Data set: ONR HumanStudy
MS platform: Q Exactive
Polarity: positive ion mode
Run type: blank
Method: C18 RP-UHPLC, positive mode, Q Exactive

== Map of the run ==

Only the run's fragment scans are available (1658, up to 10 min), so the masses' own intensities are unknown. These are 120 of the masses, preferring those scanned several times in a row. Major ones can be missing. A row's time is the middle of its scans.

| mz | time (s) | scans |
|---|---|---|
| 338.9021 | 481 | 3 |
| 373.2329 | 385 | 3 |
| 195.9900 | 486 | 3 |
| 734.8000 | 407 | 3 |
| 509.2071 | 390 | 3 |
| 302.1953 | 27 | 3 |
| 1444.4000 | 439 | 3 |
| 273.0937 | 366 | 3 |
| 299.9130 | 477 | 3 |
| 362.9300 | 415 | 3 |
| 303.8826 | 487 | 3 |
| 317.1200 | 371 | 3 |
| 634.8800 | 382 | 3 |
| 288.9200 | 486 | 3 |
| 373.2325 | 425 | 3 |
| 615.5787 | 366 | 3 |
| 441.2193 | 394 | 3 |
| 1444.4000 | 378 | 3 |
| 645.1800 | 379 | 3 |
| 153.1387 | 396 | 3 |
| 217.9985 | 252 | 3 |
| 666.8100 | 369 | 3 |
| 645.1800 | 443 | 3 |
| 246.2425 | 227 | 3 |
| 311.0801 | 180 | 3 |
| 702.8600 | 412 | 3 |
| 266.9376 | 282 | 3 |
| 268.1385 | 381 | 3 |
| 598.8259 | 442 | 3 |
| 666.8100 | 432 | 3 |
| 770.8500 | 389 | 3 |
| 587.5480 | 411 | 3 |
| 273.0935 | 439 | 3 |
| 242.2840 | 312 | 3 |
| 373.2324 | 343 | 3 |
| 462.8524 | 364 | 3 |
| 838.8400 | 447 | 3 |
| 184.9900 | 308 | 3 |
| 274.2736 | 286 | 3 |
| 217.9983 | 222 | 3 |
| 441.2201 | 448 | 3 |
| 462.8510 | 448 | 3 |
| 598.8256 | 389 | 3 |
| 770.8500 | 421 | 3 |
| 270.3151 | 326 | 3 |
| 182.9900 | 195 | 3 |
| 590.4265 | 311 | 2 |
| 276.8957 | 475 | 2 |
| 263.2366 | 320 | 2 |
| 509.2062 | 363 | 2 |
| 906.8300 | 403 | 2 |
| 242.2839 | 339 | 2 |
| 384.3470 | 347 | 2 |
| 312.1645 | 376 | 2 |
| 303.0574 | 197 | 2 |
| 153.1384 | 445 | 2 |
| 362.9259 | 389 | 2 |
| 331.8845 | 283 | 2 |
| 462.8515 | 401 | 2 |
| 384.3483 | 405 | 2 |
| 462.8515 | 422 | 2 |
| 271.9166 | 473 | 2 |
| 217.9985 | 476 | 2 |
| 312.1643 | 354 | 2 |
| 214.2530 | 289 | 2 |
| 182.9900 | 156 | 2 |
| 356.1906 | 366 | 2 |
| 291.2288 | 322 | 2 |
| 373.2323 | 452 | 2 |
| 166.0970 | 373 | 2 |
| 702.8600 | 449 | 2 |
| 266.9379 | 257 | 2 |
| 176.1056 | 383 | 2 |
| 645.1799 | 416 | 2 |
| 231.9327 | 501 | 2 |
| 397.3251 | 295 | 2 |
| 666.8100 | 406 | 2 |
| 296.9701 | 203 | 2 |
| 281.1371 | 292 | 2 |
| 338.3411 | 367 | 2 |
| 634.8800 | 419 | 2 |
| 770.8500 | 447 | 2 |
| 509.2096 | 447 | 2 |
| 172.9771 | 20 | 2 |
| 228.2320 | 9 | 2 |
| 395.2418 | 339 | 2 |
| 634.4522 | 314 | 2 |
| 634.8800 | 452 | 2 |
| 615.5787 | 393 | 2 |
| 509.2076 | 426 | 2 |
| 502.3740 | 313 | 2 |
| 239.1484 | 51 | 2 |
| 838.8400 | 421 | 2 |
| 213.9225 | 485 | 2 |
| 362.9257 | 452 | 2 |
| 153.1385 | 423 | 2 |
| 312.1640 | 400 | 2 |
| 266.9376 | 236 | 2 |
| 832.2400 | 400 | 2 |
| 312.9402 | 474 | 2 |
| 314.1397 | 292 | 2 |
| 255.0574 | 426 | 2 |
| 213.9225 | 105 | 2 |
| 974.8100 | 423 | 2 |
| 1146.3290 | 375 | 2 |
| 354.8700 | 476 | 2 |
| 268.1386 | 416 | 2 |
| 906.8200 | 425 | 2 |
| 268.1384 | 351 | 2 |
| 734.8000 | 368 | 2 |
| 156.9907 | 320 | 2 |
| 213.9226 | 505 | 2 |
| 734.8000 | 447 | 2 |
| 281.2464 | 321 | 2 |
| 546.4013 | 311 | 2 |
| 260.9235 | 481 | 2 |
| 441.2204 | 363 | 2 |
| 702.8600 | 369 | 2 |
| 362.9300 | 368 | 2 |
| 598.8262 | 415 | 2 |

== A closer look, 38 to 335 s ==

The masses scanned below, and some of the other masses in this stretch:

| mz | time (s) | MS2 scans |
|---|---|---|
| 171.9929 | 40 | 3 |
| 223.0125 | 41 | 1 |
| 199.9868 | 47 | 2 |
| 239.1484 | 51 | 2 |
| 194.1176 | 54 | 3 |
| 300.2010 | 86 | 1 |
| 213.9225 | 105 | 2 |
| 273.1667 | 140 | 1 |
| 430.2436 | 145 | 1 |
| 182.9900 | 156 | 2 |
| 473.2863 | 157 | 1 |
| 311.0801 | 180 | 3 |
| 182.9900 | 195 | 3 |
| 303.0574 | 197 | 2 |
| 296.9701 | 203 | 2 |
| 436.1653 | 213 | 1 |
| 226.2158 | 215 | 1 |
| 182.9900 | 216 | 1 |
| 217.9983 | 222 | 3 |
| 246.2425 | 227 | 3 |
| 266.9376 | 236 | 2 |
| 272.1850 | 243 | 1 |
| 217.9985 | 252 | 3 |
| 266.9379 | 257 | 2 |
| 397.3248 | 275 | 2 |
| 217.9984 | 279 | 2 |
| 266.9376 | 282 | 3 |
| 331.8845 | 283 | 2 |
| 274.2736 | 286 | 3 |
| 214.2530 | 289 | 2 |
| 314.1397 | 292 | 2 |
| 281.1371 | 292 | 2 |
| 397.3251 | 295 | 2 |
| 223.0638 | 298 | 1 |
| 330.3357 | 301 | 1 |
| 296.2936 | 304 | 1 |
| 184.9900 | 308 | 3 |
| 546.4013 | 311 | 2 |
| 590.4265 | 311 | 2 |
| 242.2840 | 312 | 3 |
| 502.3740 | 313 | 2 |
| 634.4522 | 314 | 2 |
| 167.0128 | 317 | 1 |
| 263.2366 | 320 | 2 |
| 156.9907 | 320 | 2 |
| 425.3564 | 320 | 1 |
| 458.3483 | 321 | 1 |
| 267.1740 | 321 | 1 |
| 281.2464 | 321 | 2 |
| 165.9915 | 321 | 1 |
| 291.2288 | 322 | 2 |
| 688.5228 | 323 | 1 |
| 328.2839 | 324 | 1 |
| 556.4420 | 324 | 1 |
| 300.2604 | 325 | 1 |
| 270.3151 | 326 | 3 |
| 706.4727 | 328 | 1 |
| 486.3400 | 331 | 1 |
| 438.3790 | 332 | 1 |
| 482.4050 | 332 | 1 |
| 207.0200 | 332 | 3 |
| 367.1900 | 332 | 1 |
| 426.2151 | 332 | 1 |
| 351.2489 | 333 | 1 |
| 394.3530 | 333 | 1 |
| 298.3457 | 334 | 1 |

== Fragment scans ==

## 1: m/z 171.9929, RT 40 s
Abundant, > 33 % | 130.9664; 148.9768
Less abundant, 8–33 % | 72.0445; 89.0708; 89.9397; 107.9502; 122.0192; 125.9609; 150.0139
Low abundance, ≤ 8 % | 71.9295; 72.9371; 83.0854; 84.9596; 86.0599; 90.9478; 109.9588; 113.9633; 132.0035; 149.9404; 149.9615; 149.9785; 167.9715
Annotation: Likely inorganic or metal-containing ion. Confidence 0.80.

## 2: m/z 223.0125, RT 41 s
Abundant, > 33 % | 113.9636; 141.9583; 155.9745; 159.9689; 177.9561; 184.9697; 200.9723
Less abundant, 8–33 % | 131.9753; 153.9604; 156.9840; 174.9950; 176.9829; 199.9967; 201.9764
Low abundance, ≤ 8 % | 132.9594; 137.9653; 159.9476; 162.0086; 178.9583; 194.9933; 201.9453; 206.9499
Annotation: Likely inorganic or metal-containing ion. Confidence 0.80.

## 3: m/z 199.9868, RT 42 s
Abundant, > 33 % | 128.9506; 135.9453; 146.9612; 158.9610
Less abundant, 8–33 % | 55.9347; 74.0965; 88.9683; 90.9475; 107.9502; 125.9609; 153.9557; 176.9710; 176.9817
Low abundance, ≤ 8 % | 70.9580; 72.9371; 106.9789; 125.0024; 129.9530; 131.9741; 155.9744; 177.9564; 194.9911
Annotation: Likely inorganic or metal-containing ion. Confidence 0.80.

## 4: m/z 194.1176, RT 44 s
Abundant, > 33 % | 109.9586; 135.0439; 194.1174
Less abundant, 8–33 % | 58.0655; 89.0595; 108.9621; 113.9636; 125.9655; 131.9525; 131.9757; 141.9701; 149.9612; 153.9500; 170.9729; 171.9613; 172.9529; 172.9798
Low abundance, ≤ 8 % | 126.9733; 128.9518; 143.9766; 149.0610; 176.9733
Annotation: Tentative composition C11H16NO2+. Some main peaks are unassigned, so the spectrum may be mixed.

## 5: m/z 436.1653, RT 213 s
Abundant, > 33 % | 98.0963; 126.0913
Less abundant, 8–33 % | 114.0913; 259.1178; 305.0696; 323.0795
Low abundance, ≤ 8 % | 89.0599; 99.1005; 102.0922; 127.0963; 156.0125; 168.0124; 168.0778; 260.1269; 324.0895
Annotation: Tentative formulas, best first: C18H32NO7P2+, score 0.14. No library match.

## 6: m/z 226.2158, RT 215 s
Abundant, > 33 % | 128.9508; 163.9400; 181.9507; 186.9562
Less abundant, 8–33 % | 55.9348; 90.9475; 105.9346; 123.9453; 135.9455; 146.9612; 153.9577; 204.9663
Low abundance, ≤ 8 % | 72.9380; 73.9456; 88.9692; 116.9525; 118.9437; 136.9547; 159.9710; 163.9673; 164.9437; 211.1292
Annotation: Tentative composition C14H28NO+. This ion alone may not settle the call. Some main peaks are unassigned, so the spectrum may be mixed.

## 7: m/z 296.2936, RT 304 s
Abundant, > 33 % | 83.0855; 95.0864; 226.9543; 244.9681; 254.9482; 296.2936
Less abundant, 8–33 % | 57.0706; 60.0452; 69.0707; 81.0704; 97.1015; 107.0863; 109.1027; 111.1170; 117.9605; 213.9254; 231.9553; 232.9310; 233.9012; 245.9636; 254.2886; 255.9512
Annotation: Tentative composition C19H38NO+. This spectrum alone may not be enough to confirm it.

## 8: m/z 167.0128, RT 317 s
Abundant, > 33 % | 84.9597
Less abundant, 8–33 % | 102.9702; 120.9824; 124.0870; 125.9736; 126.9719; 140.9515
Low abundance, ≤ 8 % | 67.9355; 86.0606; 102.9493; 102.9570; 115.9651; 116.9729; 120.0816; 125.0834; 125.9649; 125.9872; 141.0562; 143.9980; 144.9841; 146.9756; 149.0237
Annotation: Likely inorganic or metal-containing ion. Confidence 0.80.

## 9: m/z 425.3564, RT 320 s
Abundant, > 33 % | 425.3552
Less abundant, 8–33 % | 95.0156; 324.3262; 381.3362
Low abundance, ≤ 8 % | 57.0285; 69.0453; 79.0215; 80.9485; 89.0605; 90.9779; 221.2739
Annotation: No confident formula. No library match.

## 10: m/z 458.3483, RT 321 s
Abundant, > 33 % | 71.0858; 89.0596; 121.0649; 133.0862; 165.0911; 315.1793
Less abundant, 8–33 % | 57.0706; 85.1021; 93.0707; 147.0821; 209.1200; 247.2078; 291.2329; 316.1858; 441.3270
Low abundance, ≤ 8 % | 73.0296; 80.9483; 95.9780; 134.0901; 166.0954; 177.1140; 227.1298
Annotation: Ion C25H48NO6+, likely [M+NH4]+ of C25H44O6; structure open. Confidence 0.97.
Chance of each structure for C25H44O6 [M+NH4]+:
- CCCCCCC(C)(C)c1ccc(OCCOCCOCCOCCOCCO)cc1: 0.28
- CCCCCCCCCc1ccc(OCCOCCOCCOCCOCCO)cc1: 0.14
- something else: 0.58
Peak assignments:
- 315.1793 = C16H27O6+
- 165.0911 = C10H13O2+
- 121.0649 = C8H9O+
- 93.0707 = C7H9+
- 85.1021 = C6H13+
- 73.0296 = C3H5O2+
- 71.0858 = C5H11+
- 57.0706 = C4H9+

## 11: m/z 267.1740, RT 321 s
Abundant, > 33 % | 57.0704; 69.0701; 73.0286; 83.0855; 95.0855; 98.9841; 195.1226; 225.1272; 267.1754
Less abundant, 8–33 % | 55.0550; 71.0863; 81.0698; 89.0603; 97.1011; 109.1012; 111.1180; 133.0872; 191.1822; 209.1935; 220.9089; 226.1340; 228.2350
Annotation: Mass differences fit C3H6 to 225.1272. No confident formula. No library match.

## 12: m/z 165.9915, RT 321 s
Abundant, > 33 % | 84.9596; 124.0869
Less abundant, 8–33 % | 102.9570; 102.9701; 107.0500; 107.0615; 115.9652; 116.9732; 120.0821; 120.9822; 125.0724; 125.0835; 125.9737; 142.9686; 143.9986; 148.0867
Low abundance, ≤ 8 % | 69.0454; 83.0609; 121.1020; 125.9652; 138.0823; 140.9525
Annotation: No confident formula. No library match.

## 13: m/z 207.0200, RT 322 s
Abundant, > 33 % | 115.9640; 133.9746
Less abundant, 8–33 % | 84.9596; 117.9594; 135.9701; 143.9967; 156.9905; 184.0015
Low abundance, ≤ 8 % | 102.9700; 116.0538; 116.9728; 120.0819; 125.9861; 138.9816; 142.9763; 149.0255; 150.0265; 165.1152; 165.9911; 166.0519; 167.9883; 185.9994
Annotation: Likely inorganic or metal-containing ion. Confidence 0.80.

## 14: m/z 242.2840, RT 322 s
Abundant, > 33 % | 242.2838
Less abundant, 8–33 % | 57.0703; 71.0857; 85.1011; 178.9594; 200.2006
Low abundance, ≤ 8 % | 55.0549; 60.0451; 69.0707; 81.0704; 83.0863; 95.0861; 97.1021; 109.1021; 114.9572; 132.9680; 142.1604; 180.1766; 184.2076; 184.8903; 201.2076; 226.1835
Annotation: Tentative composition C16H36N+. A better scan would help confirm this.

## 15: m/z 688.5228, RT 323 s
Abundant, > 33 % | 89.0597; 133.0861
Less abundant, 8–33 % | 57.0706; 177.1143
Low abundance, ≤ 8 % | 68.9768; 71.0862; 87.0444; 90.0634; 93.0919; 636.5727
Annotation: [M+NH4]+ of C34H70O12; a weak lead is CCCCCCCCCCCCOCCOCCOCCOCCOCCOCCOCCOCCOCCOCCOCCO or something close to it. Confidence 0.55. Class: Organooxygen compounds.
Peak assignments:
- 177.1143 = C11H15NO+•
- 133.0861 = C6H13O3+
- 89.0597 = C4H9O2+
- 87.0444 = C4H7O2+
- 71.0862 = C5H11+
- 57.0706 = C4H9+

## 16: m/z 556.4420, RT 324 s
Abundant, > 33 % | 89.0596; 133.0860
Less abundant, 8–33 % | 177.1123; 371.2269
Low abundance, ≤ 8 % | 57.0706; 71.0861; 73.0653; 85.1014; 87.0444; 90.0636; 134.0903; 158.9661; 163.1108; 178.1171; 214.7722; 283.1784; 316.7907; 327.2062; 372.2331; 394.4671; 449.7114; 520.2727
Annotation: Likely Octaethylene glycol monododecyl ether, CCCCCCCCCCCCOCCOCCOCCOCCOCCOCCOCCOCCO or a close isomer (C28H58O9, [M+NH4]+). Confidence 0.74.
Peak assignments:
- 371.2269 = C16H35O9+
- 177.1123 = C8H17O4+
- 133.0860 = C6H13O3+
- 89.0596 = C4H9O2+
- 71.0861 = C5H11+
- 57.0706 = C4H9+

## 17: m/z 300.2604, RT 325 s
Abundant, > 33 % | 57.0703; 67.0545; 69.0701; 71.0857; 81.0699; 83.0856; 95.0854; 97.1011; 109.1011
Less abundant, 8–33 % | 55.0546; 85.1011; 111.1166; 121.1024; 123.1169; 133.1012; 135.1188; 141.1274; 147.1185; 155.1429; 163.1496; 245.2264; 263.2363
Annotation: Ion C18H35O3+, likely [M+H]+ of C18H34O3; structure open. What was isolated is the M+1 isotope of that ion. Confidence 0.71.

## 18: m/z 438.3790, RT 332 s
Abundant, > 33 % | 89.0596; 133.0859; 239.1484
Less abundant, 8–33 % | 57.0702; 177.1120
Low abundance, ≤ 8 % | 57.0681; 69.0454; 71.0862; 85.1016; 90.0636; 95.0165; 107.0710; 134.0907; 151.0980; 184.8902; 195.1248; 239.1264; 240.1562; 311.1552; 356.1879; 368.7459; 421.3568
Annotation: Ion C23H52NO6+, likely [M+NH4]+ of C23H48O6; structure open. Confidence 0.90.
Chance of each structure for C23H48O6 [M+NH4]+:
- 2-[2-[2-[2-(2-tridecoxyethoxy)ethoxy]ethoxy]ethoxy]ethanol, CCCCCCCCCCCCCOCCOCCOCCOCCOCCO: 0.13
- CCCCCCCCCCCC(C)OCCOCCOCCOCCOCCO (in silico): 0.08
- CCCCCCCC(CCCCC)OCCOCCOCCOCCOCCO: 0.03
- something else: 0.76
Peak assignments:
- 239.1484 = C10H23O6+
- 71.0862 = C5H11+
- 57.0702 = C4H9+

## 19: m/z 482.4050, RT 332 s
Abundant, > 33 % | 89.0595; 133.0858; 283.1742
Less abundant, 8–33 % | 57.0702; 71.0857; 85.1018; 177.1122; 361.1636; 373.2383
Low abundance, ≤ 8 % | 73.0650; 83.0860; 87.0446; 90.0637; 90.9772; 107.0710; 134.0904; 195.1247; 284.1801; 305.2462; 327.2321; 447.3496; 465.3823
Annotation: Ion C25H56NO7+, likely [M+NH4]+ of C25H52O7; structure open. Confidence 0.81.
Chance of each structure for C25H52O7 [M+NH4]+:
- CCCCCCCCCCCCCOCCOCCOCCOCCOCCOCCO: 0.13
- CCCCCCCCCCCC(C)OCCOCCOCCOCCOCCOCCO (in silico): 0.07
- something else: 0.80
Peak assignments:
- 283.1742 = C12H27O7+
- 85.1018 = C6H13+
- 71.0857 = C5H11+
- 57.0702 = C4H9+

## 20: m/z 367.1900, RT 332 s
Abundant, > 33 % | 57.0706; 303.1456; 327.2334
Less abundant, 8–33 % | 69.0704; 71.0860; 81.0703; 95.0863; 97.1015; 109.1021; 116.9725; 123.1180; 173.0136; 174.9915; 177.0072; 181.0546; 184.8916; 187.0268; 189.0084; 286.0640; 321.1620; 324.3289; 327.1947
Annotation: No confident formula. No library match.

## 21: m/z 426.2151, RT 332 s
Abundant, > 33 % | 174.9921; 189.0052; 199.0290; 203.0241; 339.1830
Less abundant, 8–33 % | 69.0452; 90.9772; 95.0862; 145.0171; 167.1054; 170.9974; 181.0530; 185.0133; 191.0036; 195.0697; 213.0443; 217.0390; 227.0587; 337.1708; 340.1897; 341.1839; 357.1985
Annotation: Tentative formulas, best first: C18H36NO8S+, score 0.17. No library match.

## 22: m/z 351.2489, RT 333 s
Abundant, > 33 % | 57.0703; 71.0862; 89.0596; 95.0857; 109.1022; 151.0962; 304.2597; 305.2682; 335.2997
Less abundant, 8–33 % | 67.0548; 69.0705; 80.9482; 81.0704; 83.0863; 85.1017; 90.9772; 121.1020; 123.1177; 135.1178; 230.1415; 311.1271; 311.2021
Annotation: No confident formula. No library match.

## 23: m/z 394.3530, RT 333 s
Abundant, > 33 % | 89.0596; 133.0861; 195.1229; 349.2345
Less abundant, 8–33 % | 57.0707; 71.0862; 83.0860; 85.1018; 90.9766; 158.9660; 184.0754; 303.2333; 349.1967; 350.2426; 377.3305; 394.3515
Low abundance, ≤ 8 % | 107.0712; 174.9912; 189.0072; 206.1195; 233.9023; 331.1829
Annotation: Ion C21H48NO5+, likely [M+NH4]+ of C21H44O5; structure open. Confidence 0.80.
Chance of each structure for C21H44O5 [M+NH4]+:
- 2-[2-[2-(2-tridecoxyethoxy)ethoxy]ethoxy]ethanol, CCCCCCCCCCCCCOCCOCCOCCOCCO: 0.19
- something else: 0.81
Peak assignments:
- 394.3515 = C21H48NO5+ precursor
- 195.1229 = C8H19O5+
- 107.0712 = C4H11O3+
- 85.1018 = C6H13+
- 83.0860 = C6H11+
- 71.0862 = C5H11+
- 57.0707 = C4H9+

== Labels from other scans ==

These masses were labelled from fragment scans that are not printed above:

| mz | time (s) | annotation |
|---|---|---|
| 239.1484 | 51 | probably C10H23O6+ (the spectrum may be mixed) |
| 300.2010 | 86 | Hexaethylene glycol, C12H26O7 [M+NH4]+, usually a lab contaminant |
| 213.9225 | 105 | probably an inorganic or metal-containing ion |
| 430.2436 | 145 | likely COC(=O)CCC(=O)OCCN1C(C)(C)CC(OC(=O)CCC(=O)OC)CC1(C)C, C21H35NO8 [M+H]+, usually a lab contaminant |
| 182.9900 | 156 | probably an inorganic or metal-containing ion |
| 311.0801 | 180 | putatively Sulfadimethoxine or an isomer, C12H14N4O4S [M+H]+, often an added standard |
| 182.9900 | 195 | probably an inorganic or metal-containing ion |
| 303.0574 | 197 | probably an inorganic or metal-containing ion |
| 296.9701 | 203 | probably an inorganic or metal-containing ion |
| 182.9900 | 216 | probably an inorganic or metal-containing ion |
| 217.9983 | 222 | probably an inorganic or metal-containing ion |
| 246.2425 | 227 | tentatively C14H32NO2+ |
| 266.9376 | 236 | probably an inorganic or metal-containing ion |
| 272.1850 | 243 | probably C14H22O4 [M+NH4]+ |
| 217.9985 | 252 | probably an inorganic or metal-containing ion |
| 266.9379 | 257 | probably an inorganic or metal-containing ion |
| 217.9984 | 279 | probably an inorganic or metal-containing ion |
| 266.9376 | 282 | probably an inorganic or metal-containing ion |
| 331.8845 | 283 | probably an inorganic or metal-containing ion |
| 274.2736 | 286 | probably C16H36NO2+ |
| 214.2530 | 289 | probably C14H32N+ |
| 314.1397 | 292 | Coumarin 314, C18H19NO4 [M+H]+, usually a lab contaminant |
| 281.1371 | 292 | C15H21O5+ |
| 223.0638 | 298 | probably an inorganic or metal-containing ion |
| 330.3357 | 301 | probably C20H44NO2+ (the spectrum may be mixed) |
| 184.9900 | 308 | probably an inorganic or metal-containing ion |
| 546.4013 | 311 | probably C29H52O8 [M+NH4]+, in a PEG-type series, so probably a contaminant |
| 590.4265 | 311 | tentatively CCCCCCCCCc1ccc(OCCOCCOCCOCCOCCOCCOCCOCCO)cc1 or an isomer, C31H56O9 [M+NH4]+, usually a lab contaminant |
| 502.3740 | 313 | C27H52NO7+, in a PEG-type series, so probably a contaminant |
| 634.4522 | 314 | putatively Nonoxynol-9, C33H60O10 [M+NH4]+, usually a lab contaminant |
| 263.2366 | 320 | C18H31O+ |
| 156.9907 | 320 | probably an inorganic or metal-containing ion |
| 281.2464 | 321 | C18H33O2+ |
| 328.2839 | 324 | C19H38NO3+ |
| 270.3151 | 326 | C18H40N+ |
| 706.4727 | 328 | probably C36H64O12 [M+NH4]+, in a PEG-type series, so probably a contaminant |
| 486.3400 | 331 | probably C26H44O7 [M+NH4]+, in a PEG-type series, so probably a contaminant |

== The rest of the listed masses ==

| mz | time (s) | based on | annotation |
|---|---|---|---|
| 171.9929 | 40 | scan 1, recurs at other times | probably an inorganic or metal-containing ion (perhaps background, or a peak's tail) |
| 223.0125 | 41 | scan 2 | probably an inorganic or metal-containing ion |
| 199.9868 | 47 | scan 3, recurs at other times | probably an inorganic or metal-containing ion (perhaps background, or a peak's tail) |
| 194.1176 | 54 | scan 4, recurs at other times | tentatively C11H16NO2+ (the spectrum may be mixed) (perhaps background, or a peak's tail) |
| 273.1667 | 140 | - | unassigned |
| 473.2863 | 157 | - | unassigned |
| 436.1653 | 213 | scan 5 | unassigned |
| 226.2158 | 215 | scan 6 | tentatively C14H28NO+ (the spectrum may be mixed) |
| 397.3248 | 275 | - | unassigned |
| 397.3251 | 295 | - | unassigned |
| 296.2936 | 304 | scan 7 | tentatively C19H38NO+ |
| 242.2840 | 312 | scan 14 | tentatively C16H36N+ |
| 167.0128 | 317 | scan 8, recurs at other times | probably an inorganic or metal-containing ion (perhaps background, or a peak's tail) |
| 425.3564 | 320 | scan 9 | unassigned |
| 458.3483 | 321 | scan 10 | probably C25H44O6 [M+NH4]+, in a PEG-type series, so probably a contaminant |
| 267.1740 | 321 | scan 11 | unassigned |
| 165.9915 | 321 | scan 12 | unassigned |
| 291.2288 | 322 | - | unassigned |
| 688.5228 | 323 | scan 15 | tentatively CCCCCCCCCCCCOCCOCCOCCOCCOCCOCCOCCOCCOCCOCCOCCO or an isomer, C34H70O12 [M+NH4]+, usually a lab contaminant |
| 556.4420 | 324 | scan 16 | likely Octaethylene glycol monododecyl ether or an isomer, C28H58O9 [M+NH4]+, usually a lab contaminant |
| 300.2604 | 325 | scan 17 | perhaps an isotope peak of C18H35O3+ |
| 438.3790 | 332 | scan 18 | probably C23H48O6 [M+NH4]+, in a PEG-type series, so probably a contaminant |
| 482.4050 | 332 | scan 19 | probably C25H52O7 [M+NH4]+, in a PEG-type series, so probably a contaminant |
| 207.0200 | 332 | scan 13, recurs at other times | probably an inorganic or metal-containing ion (perhaps background, or a peak's tail) |
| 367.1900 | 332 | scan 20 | unassigned |
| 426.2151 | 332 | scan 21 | unassigned |
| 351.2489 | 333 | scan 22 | unassigned |
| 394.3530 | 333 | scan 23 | probably C21H44O5 [M+NH4]+, in a PEG-type series, so probably a contaminant |
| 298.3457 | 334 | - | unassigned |